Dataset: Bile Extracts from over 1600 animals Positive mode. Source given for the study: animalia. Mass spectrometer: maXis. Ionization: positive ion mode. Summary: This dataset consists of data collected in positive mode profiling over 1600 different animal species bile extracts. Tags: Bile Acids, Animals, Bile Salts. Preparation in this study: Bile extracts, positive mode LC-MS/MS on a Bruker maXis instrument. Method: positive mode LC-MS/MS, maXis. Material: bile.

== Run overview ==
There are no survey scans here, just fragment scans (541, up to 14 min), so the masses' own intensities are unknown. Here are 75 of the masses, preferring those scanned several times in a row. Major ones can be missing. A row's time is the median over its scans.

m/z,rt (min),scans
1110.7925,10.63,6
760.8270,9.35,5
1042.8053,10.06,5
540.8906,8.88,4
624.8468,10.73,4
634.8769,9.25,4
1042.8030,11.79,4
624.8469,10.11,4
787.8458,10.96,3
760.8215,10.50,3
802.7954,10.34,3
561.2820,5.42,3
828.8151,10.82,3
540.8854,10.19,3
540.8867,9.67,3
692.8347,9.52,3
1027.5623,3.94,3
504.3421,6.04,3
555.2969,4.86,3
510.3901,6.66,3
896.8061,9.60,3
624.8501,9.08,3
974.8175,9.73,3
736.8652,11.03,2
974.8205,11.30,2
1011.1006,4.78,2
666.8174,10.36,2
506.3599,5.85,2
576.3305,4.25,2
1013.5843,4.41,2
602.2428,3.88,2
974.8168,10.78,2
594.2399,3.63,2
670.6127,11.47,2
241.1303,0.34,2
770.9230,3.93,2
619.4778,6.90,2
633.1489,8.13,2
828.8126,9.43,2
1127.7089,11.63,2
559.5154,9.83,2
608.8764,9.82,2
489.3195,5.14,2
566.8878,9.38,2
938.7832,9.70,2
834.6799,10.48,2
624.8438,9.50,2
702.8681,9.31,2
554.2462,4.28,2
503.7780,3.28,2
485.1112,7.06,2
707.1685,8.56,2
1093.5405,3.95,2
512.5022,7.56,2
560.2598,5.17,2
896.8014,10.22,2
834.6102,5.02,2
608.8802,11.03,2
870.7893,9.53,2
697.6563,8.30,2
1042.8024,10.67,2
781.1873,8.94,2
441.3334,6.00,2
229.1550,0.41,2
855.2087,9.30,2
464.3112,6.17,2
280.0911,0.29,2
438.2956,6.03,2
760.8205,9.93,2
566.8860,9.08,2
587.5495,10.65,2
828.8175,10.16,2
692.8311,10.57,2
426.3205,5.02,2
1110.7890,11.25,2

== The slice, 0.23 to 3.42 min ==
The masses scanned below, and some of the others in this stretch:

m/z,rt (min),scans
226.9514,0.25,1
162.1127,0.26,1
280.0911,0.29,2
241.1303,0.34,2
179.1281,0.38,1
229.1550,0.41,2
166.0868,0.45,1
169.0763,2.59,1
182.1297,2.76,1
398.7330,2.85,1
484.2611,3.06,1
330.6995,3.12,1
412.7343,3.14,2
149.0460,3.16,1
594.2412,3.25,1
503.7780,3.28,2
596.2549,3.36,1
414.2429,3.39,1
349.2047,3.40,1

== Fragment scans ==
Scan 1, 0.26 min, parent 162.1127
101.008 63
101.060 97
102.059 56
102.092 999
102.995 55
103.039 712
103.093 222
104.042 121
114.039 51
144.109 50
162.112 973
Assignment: Ion formula C7H16NO3+; adduct and structure open. Estimated probability 1.00.
Fragment ions: 101.060 C5H9O2+ loss of C2H7NO; 102.092 C5H12NO+ loss of C2H4O2; 103.039 C4H7O3+ loss of C3H9N; 162.112 precursor

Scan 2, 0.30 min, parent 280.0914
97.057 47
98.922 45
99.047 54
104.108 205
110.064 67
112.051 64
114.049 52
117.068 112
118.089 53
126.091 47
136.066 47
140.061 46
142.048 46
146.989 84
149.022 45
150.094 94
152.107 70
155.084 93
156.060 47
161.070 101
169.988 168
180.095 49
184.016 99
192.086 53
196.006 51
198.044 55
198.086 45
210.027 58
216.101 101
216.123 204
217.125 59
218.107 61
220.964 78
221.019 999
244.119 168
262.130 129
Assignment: [M+Na]+ of C8H20NO6P; best candidate, uncertain: Glycero-3-phosphocholine, C[N+](C)(C)CCOP(=O)([O-])OCC(O)CO. Estimated probability 0.58.
Fragment ions: 104.108 C5H14NO+; 126.091 C7H12NO+; 142.048 C4H9NNaO3+; 155.084 C5H16O3P+; 216.101 C6H19NO5P+ loss of C2HNaO; 221.019 C5H11NaO6P+ loss of C3H9N
Ranked candidates for C8H20NO6P [M+Na]+: 0.58 Glycero-3-phosphocholine, C[N+](C)(C)CCOP(=O)([O-])OCC(O)CO; 0.16 beta-glycerylphosphocholine, C[N+](C)(C)CCOP(=O)([O-])OC(CO)CO; 0.26 not listed

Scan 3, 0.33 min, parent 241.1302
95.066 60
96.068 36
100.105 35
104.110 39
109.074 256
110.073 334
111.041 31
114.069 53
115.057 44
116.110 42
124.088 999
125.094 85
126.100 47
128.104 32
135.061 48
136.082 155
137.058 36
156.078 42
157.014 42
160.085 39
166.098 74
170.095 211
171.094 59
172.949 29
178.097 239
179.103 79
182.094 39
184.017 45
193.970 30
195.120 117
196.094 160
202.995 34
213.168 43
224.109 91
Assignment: Best ion formula, uncertain: C10H17N4O3+. This scan alone may not settle the call. Estimated probability 0.84.
Fragment ions: 124.088 C6H10N3+; 156.078 C6H10N3O2+ loss of C4H7NO; 166.098 C8H12N3O+ loss of C2H5NO2; 178.097 C9H12N3O+ loss of CH5NO2
Ranked candidates for C10H16N4O3 [M+H]+: 0.28 Homocarnosine, NCCCC(=O)NC(Cc1cnc[nH]1)C(=O)O; 0.09 Balenine, Cn1cnc(CC(NC(=O)CCN)C(=O)O)c1; 0.63 not listed

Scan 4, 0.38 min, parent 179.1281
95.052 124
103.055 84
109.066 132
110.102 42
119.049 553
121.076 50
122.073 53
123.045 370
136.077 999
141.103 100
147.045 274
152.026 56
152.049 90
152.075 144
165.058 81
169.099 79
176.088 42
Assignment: By mass alone: 121.076 C7H9N2+.

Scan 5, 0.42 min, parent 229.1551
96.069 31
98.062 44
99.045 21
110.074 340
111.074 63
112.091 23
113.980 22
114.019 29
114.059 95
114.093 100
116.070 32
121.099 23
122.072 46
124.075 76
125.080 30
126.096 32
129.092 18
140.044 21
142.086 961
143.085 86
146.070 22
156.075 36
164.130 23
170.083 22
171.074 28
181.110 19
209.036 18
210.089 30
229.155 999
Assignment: Likely Tmap, CC(C(=O)N1CCCC1C(=O)[O-])[N+](C)(C)C (C11H21N2O3, [M]+). Estimated probability 0.75.
Fragment ions: 114.093 C6H12NO+; 142.086 C7H12NO2+ loss of C4H9NO; 229.155 precursor
Ranked candidates for C11H20N2O3 [M]+: 0.75 Tmap, CC(C(=O)N1CCCC1C(=O)[O-])[N+](C)(C)C; 0.25 not listed

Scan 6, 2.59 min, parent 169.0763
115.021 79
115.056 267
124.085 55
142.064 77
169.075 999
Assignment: C11H9N2+; most likely C11H8N2 as [M+H]+. No structure assigned. Estimated probability 0.91.
Fragment ions: 115.056 C9H7+ loss of C2H2N2; 169.075 precursor
Ranked candidates for C11H8N2 [M+H]+: 0.22 Norharman, c1ccc2c(c1)[nH]c1cnccc12; 0.13 Carboline, c1ccc2c(c1)[nH]c1ncccc12; 0.05 5-Carboline, c1ccc2c(c1)[nH]c1ccncc12; 0.60 not listed

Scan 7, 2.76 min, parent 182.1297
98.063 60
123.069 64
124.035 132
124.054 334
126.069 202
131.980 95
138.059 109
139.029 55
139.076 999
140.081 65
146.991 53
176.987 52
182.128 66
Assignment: Best ion formula, uncertain: C9H16N3O+. This scan alone may not settle the call. Much of the strong signal is not assigned to this ion.

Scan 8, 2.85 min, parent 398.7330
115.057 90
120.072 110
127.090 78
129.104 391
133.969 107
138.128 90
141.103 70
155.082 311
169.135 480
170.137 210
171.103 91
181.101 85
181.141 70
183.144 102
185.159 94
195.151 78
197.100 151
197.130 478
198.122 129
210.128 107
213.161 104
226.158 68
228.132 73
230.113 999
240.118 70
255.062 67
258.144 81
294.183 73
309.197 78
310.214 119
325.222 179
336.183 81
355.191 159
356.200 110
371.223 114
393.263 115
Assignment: By mass alone: 171.103 C9H15O3+, 138.128 C9H16N+.

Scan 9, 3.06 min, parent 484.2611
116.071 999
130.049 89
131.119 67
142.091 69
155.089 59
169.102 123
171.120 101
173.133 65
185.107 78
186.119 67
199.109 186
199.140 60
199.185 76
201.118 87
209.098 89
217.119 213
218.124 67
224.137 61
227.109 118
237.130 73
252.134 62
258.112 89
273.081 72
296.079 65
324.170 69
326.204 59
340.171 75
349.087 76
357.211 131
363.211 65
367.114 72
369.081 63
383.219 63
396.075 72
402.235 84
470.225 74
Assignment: By mass alone: 173.133 C13H17+, 169.102 C13H13+, 131.119 C6H15N2O+, 116.071 C5H10NO2+.

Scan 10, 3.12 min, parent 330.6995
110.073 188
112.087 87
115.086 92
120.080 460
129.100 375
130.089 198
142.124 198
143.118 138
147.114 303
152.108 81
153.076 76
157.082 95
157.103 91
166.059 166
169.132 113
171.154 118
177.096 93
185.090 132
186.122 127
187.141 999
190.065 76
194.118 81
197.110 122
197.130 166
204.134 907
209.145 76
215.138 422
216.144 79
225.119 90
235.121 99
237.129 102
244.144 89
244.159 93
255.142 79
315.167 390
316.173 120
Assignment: By mass alone: 120.080 C8H10N+, 115.086 C5H11N2O+. Commonly read as 120.080 (phenylalanine immonium), though other structures fit.

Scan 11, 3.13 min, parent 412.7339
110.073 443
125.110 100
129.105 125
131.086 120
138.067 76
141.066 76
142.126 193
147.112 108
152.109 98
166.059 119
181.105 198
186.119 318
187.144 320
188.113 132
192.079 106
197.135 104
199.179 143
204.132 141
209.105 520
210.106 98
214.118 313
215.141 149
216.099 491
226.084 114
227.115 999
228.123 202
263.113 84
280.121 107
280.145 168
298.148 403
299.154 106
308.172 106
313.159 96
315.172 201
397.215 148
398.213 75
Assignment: By mass alone: 147.112 C6H15N2O2+, 141.066 C6H9N2O2+, 131.086 C10H11+.

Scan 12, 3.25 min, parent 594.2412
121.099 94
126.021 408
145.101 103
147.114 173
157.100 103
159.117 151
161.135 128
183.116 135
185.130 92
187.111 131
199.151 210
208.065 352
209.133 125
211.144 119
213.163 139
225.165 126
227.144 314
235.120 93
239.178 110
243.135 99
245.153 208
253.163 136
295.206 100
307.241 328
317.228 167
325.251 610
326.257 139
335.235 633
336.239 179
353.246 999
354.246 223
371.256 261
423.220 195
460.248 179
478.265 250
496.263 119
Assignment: C26H44NO10S2+; most likely C26H43NO10S2 as [M+H]+. No structure assigned. Estimated probability 0.92.
Fragment ions: 145.101 C11H13+; 159.117 C12H15+; 183.116 C14H15+; 187.111 C13H15O+; 199.151 C12H23S+; 208.065 C7H14NO4S+; 209.133 C16H17+; 213.163 C16H21+; 225.165 C17H21+; 227.144 C16H19O+; 235.120 C11H23OS2+; 239.178 C18H23+; 245.153 C16H21O2+; 253.163 C15H25OS+; 295.206 C21H27O+; 307.241 C23H31+; 317.228 C24H29+; 325.251 C23H33O+; 353.246 C24H33O2+; 423.220 C23H35O5S+; 460.248 C23H40O7S+•
Ranked candidates for C26H43NO10S2 [M+H]+: 0.15 CC(CCC(=O)NCCS(=O)(=O)O)C1CCC2C3C(O)CC4CC(OS(=O)(=O)O)CCC4(C)C3CC(=O)C12C (in silico); 0.03 CC(CCC(=O)NCCS(=O)(=O)O)C1CCC2C3C(OS(=O)(=O)O)CC4CC(O)CCC4(C)C3CC(=O)C12C (in silico); 0.82 not listed

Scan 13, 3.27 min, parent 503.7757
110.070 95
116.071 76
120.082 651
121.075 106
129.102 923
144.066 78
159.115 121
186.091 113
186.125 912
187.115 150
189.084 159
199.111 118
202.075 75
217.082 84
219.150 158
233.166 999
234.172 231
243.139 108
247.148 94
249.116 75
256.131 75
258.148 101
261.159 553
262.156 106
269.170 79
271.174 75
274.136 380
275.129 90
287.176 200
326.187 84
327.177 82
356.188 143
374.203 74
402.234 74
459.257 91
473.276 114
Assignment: By mass alone: 144.066 C6H10NO3+, 120.082 C8H10N+, 116.071 C5H10NO2+. Commonly read as 120.082 (phenylalanine immonium), though other structures fit.

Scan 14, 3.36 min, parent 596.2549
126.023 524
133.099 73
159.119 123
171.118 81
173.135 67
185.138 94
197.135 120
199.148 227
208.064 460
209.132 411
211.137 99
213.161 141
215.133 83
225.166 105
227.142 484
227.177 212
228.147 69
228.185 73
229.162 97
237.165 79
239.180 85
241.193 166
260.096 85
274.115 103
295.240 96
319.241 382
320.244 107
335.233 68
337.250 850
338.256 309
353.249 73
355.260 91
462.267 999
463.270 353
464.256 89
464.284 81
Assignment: Tentatively 3-Sulfocholyltaurine, CC(CCC(=O)NCCS(=O)(=O)O)C1CCC2C3C(O)CC4CC(OS(=O)(=O)O)CCC4(C)C3CC(O)C12C or a related isomer (C26H45NO10S2, [M+H]+). Estimated probability 0.52.
Fragment ions: 126.023 C2H8NO3S+; 171.118 C13H15+; 197.135 C12H21S+; 199.148 C15H19+; 208.064 C7H14NO4S+; 209.132 C16H17+; 225.166 C17H21+; 229.162 C13H25OS+; 237.165 C18H21+; 239.180 C18H23+; 260.096 C11H18NO4S+; 274.115 C8H20NO9+; 319.241 C24H31+; 464.284 C22H42NO9+
Ranked candidates for C26H45NO10S2 [M+H]+: 0.40 3-Sulfocholyltaurine, CC(CCC(=O)NCCS(=O)(=O)O)C1CCC2C3C(O)CC4CC(OS(=O)(=O)O)CCC4(C)C3CC(O)C12C; 0.13 CC(CCC(=O)NCCS(=O)(=O)O)C1CCC2C3C(OS(=O)(=O)O)CC4CC(O)CCC4(C)C3CC(O)C12C; 0.06 CC(CCC(=O)NCCS(=O)(=O)O)C1CCC2C3C(OS(=O)(=O)O)C(O)C4CC(O)CCC4(C)C3CCC12C; 0.41 not listed

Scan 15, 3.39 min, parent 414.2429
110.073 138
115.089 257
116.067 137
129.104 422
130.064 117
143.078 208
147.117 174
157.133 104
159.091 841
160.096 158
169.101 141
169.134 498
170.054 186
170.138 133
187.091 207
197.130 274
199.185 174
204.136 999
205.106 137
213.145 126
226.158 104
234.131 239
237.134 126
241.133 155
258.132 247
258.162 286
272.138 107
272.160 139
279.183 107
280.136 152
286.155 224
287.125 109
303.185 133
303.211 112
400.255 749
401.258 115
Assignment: By mass alone: 159.091 C10H11N2+, 147.117 C11H15+. Commonly read as 159.091 (tryptophan immonium), though other structures fit.

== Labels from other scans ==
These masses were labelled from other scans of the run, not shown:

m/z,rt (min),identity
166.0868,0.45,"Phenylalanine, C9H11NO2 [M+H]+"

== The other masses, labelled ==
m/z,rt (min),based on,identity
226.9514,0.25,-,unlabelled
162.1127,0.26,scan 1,C7H16NO3+
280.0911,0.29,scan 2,"tentatively Glycero-3-phosphocholine, C8H20NO6P [M+Na]+"
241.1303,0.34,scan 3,tentatively C10H17N4O3+
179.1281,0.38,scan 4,unlabelled
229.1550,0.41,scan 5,"likely Tmap, C11H21N2O3 [M]+"
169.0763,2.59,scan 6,probably C11H8N2 [M+H]+
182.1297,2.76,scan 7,tentatively C9H16N3O+ (the spectrum may be mixed)
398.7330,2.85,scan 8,unlabelled
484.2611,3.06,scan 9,unlabelled
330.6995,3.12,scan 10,unlabelled
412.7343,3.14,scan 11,unlabelled
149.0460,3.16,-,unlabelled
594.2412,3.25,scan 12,probably C26H43NO10S2 [M+H]+
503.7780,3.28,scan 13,unlabelled
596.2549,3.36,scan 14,"tentatively 3-Sulfocholyltaurine or an isomer, C26H45NO10S2 [M+H]+"
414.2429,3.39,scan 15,unlabelled
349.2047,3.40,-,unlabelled